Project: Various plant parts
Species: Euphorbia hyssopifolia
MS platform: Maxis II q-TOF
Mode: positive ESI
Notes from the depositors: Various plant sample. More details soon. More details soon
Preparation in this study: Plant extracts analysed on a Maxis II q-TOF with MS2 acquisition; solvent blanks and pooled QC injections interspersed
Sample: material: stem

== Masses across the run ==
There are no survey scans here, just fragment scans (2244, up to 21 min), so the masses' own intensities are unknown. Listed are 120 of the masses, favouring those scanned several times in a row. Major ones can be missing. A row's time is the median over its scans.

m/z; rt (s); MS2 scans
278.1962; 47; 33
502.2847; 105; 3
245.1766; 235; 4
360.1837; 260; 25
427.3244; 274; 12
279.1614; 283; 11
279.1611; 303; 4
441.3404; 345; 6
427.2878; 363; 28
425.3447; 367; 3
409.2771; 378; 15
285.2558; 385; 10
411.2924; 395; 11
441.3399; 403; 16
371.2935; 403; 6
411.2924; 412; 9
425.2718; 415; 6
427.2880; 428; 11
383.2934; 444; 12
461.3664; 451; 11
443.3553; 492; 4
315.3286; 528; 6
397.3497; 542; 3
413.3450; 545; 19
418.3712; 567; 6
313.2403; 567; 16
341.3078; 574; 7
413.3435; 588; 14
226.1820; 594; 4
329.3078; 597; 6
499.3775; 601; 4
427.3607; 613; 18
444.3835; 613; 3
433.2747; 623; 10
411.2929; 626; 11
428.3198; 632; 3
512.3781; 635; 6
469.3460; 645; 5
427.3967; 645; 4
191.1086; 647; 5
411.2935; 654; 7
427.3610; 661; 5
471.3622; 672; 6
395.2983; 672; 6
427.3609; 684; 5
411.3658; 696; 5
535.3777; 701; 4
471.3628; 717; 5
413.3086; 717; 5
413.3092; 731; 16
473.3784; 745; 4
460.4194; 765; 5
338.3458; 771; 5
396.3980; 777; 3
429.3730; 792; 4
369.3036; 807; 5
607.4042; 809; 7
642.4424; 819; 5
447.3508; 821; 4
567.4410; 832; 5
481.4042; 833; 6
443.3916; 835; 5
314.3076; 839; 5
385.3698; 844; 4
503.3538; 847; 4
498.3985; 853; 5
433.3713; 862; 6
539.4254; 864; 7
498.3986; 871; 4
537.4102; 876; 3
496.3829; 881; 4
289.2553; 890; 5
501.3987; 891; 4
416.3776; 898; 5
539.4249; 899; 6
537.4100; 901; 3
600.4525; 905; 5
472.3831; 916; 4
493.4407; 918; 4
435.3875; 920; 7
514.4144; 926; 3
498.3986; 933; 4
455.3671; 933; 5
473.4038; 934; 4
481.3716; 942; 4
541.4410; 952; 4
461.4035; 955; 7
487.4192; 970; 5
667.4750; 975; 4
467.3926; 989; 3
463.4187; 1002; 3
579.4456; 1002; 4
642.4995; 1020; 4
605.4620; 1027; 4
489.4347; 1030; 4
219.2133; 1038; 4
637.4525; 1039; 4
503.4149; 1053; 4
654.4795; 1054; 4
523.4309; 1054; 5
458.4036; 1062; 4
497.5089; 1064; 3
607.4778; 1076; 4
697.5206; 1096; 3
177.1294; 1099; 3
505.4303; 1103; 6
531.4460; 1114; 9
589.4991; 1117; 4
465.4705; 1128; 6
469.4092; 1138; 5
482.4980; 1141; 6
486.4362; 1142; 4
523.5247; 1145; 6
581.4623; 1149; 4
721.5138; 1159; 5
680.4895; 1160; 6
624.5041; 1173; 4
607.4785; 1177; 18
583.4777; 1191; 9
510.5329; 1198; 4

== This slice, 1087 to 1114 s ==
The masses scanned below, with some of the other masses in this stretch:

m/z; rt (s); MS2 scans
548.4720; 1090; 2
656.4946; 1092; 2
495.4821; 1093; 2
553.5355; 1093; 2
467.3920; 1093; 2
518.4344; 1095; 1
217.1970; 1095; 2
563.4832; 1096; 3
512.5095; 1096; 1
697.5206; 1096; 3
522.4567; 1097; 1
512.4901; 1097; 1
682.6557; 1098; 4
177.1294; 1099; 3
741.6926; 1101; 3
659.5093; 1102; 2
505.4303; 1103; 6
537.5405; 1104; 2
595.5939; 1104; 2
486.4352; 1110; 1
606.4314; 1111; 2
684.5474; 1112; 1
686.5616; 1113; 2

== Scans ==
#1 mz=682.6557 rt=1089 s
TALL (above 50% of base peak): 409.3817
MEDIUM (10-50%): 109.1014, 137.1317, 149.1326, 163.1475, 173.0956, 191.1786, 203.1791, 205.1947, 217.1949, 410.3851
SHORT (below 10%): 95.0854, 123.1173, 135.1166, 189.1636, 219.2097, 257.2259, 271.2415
Ion C46H84NO2+, likely [M+NH4]+ of C46H80O2; structure open.
Assigned peaks:
95.0854 = C7H11+
109.1014 = C8H13+
123.1173 = C9H15+
135.1166 = C10H15+
137.1317 = C10H17+
163.1475 = C12H19+
173.0956 = C12H13O+
189.1636 = C14H21+
203.1791 = C15H23+
205.1947 = C15H25+
217.1949 = C16H25+
257.2259 = C19H29+
271.2415 = C20H31+
409.3817 = C30H49+

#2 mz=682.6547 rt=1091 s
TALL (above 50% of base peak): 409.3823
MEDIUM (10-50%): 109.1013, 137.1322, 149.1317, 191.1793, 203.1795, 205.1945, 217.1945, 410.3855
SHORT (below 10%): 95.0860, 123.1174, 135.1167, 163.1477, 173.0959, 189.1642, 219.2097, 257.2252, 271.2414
Ion C46H84NO2+, likely [M+NH4]+ of C46H80O2; structure open.
Assigned peaks:
95.0860 = C7H11+
109.1013 = C8H13+
123.1174 = C9H15+
135.1167 = C10H15+
137.1322 = C10H17+
163.1477 = C12H19+
173.0959 = C12H13O+
189.1642 = C14H21+
191.1793 = C14H23+
203.1795 = C15H23+
205.1945 = C15H25+
217.1945 = C16H25+
271.2414 = C20H31+
409.3823 = C30H49+

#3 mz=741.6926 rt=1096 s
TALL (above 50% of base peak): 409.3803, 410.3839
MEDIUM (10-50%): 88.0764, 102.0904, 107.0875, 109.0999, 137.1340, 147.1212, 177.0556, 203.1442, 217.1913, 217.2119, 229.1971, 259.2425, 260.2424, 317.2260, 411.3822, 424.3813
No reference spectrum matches. No formula scored well. Fragments with one fitting formula: 88.0764 C4H10NO+.

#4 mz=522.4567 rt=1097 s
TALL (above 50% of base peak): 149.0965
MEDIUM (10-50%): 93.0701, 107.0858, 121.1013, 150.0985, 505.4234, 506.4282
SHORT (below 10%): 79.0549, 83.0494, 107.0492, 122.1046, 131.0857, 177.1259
Ion C32H60NO4+, likely [M+NH4]+ of C32H56O4; structure open.
Assigned peaks:
79.0549 = C6H7+
83.0494 = C5H7O+
93.0701 = C7H9+
107.0492 = C7H7O+
107.0858 = C8H11+
131.0857 = C10H11+
149.0965 = C10H13O+
505.4234 = C32H57O4+

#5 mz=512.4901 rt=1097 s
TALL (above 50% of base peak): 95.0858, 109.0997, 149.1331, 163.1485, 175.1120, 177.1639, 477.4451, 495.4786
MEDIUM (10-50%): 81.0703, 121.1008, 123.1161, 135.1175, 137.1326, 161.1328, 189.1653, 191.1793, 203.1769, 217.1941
Best ion formula, uncertain: C35H62NO+. A better scan would help confirm this.
Assigned peaks:
81.0703 = C6H9+
95.0858 = C7H11+
123.1161 = C9H15+
135.1175 = C10H15+
137.1326 = C10H17+
161.1328 = C12H17+
163.1485 = C12H19+
175.1120 = C12H15O+
177.1639 = C13H21+
191.1793 = C14H23+
477.4451 = C35H57+
495.4786 = C35H61N+•

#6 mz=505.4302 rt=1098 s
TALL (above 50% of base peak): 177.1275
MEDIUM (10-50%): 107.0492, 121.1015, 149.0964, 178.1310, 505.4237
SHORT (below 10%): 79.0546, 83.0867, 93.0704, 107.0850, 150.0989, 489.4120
Best ion formula, uncertain: C32H57O4+. A better scan would help confirm this.
Assigned peaks:
93.0704 = C7H9+
107.0492 = C7H7O+
107.0850 = C8H11+
149.0964 = C10H13O+
177.1275 = C12H17O+
505.4237 = C32H57O4+ (precursor)

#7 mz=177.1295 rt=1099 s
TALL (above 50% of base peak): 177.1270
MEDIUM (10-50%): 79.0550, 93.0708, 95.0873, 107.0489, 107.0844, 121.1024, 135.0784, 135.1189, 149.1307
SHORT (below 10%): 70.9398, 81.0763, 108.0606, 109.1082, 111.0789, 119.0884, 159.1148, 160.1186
Composition C12H17O+; not identified further.

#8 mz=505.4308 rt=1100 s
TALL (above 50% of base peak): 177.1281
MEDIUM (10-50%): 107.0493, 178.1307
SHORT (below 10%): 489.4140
Best ion formula, uncertain: C32H57O4+. A better scan would help confirm this.
Assigned peaks:
107.0493 = C7H7O+
177.1281 = C12H17O+

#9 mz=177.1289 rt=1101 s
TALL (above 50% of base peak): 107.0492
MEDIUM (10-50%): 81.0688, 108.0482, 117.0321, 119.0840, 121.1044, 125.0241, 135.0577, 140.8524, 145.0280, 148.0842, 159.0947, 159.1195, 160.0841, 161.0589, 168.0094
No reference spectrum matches. No formula scored well. Fragments with one fitting formula: 107.0492 C7H7O+.

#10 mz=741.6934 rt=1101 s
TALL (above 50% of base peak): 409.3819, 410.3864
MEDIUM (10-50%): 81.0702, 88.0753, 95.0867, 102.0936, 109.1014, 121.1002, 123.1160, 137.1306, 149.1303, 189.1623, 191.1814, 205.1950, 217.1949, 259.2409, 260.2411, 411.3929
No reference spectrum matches. No formula scored well. Fragments with one fitting formula: 109.1014 C8H13+, 88.0753 C4H10NO+, 81.0702 C6H9+.

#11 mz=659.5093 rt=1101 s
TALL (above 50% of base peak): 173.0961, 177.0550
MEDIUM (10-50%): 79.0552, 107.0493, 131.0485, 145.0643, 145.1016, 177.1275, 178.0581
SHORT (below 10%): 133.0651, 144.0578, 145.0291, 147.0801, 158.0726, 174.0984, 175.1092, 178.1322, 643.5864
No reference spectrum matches. No formula scored well. Fragments with one fitting formula: 145.1016 C11H13+, 107.0493 C7H7O+.

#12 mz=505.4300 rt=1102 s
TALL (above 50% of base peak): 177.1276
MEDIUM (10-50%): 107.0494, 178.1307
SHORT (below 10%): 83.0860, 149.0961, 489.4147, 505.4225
Best ion formula, uncertain: C32H57O4+. A better scan would help confirm this.
Assigned peaks:
83.0860 = C6H11+
107.0494 = C7H7O+
149.0961 = C10H13O+
177.1276 = C12H17O+
505.4225 = C32H57O4+ (precursor)

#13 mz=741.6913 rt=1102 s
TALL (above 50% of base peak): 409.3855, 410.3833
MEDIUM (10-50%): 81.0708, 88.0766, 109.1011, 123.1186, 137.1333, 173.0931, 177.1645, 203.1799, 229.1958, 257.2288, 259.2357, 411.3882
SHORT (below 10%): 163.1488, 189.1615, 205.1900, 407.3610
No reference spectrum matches. No formula scored well. Fragments with one fitting formula: 163.1488 C12H19+, 137.1333 C10H17+, 109.1011 C8H13+.

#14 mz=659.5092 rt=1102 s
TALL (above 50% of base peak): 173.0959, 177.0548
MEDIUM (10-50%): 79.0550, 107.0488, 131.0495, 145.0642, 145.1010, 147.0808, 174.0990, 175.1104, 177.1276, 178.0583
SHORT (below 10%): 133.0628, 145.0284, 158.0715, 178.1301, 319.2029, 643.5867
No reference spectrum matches. No formula scored well. Fragments with one fitting formula: 158.0715 C9H8N3+, 145.1010 C11H13+, 79.0550 C6H7+.

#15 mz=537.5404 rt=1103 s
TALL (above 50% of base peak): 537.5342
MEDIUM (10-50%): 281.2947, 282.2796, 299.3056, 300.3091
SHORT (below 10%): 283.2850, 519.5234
[M+H]+ of C34H68N2O2; a weak lead is N-[2-(hexadecanoylamino)ethyl]hexadecanamide, CCCCCCCCCCCCCCCC(=O)NCCNC(=O)CCCCCCCCCCCCCCC or something close to it. Class: Fatty Acyls.
Assigned peaks:
281.2947 = C18H37N2+
282.2796 = C18H36NO+
299.3056 = C18H39N2O+
537.5342 = C34H69N2O2+ (precursor)

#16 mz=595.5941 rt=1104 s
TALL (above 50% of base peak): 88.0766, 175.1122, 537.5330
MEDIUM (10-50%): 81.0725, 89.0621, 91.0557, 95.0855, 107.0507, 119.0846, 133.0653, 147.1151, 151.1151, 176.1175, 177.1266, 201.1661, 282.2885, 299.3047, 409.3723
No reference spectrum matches. No formula scored well. Fragments with one fitting formula: 95.0855 C7H11+, 88.0766 C4H10NO+.

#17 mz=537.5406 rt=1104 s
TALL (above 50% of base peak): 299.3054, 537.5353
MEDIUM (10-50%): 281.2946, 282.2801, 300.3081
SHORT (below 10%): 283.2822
[M+H]+ of C34H68N2O2; a weak lead is N-[2-(hexadecanoylamino)ethyl]hexadecanamide, CCCCCCCCCCCCCCCC(=O)NCCNC(=O)CCCCCCCCCCCCCCC or something close to it.
Assigned peaks:
281.2946 = C18H37N2+
282.2801 = C18H36NO+
299.3054 = C18H39N2O+
537.5353 = C34H69N2O2+ (precursor)

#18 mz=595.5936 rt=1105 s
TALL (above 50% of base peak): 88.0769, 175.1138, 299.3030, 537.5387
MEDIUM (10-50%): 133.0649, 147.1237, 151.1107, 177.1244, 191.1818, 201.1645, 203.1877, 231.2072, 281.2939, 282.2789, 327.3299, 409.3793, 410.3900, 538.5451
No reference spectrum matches. No formula scored well.

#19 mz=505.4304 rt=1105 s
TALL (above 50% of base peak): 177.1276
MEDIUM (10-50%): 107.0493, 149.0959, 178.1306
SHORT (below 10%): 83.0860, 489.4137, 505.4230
Best ion formula, uncertain: C32H57O4+. A better scan would help confirm this.
Assigned peaks:
83.0860 = C6H11+
107.0493 = C7H7O+
149.0959 = C10H13O+
177.1276 = C12H17O+
505.4230 = C32H57O4+ (precursor)

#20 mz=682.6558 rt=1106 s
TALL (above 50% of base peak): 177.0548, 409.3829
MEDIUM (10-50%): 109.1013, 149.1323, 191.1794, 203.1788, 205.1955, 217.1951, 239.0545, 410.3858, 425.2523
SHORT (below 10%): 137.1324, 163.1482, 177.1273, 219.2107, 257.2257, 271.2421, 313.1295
Ion C46H84NO2+, likely [M+NH4]+ of C46H80O2; structure open.
Assigned peaks:
109.1013 = C8H13+
137.1324 = C10H17+
163.1482 = C12H19+
177.1273 = C12H17O+
191.1794 = C14H23+
203.1788 = C15H23+
205.1955 = C15H25+
217.1951 = C16H25+
219.2107 = C16H27+
257.2257 = C19H29+
271.2421 = C20H31+
409.3829 = C30H49+

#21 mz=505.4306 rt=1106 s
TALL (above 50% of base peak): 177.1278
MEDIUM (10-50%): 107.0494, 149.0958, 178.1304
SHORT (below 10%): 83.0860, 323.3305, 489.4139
Best ion formula, uncertain: C32H57O4+. A better scan would help confirm this.
Assigned peaks:
83.0860 = C6H11+
107.0494 = C7H7O+
149.0958 = C10H13O+
177.1278 = C12H17O+
323.3305 = C22H43O+

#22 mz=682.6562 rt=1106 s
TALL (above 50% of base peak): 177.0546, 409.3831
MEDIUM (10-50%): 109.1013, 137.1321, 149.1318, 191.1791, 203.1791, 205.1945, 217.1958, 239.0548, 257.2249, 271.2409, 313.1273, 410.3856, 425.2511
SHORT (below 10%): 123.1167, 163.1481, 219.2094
Ion C46H84NO2+, likely [M+NH4]+ of C46H80O2; structure open.
Assigned peaks:
109.1013 = C8H13+
123.1167 = C9H15+
137.1321 = C10H17+
163.1481 = C12H19+
191.1791 = C14H23+
203.1791 = C15H23+
205.1945 = C15H25+
217.1958 = C16H25+
409.3831 = C30H49+

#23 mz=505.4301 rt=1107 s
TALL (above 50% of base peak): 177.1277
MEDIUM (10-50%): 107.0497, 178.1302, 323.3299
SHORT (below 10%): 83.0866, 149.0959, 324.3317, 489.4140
Best ion formula, uncertain: C32H57O4+. A better scan would help confirm this.
Assigned peaks:
83.0866 = C6H11+
107.0497 = C7H7O+
149.0959 = C10H13O+
177.1277 = C12H17O+
323.3299 = C22H43O+

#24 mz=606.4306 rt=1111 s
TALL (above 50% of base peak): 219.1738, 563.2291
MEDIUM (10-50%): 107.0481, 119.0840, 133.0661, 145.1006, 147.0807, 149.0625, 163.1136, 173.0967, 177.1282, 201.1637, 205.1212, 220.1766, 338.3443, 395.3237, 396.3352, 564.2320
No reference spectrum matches. No formula scored well.

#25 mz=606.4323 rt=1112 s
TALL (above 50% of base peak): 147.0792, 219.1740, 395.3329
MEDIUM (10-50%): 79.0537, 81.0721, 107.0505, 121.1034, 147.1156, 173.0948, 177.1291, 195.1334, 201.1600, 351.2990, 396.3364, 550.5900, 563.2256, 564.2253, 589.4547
Best ion formula, uncertain: C37H56N3O4+.
Assigned peaks:
79.0537 = C6H7+
147.0792 = C8H9N3+•
173.0948 = C10H11N3+•
195.1334 = C7H19N2O4+
201.1600 = C10H21N2O2+
219.1740 = C15H23O+
395.3329 = C28H43O+

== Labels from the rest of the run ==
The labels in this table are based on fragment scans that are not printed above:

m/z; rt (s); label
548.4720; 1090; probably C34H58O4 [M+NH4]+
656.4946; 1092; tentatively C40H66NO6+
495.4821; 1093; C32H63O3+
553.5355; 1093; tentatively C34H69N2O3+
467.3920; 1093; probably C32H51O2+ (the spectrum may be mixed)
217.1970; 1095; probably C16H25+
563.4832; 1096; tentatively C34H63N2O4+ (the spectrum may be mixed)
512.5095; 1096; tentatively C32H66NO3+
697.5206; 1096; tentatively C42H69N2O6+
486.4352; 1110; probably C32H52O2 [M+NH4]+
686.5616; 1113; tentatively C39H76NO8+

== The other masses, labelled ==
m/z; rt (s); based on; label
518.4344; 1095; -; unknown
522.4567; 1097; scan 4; probably C32H56O4 [M+NH4]+
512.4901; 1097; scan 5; tentatively C35H62NO+
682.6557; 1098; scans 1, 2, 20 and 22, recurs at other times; probably C46H80O2 [M+NH4]+ (perhaps background, or a peak's tail)
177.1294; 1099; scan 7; probably C12H17O+
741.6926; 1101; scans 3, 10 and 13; unknown
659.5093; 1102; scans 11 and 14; unknown
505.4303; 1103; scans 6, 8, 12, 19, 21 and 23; tentatively C32H57O4+
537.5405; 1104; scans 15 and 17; tentatively N-[2-(hexadecanoylamino)ethyl]hexadecanamide or an isomer, C34H68N2O2 [M+H]+, usually a lab contaminant
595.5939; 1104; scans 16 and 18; unknown
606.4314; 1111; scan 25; tentatively C37H56N3O4+
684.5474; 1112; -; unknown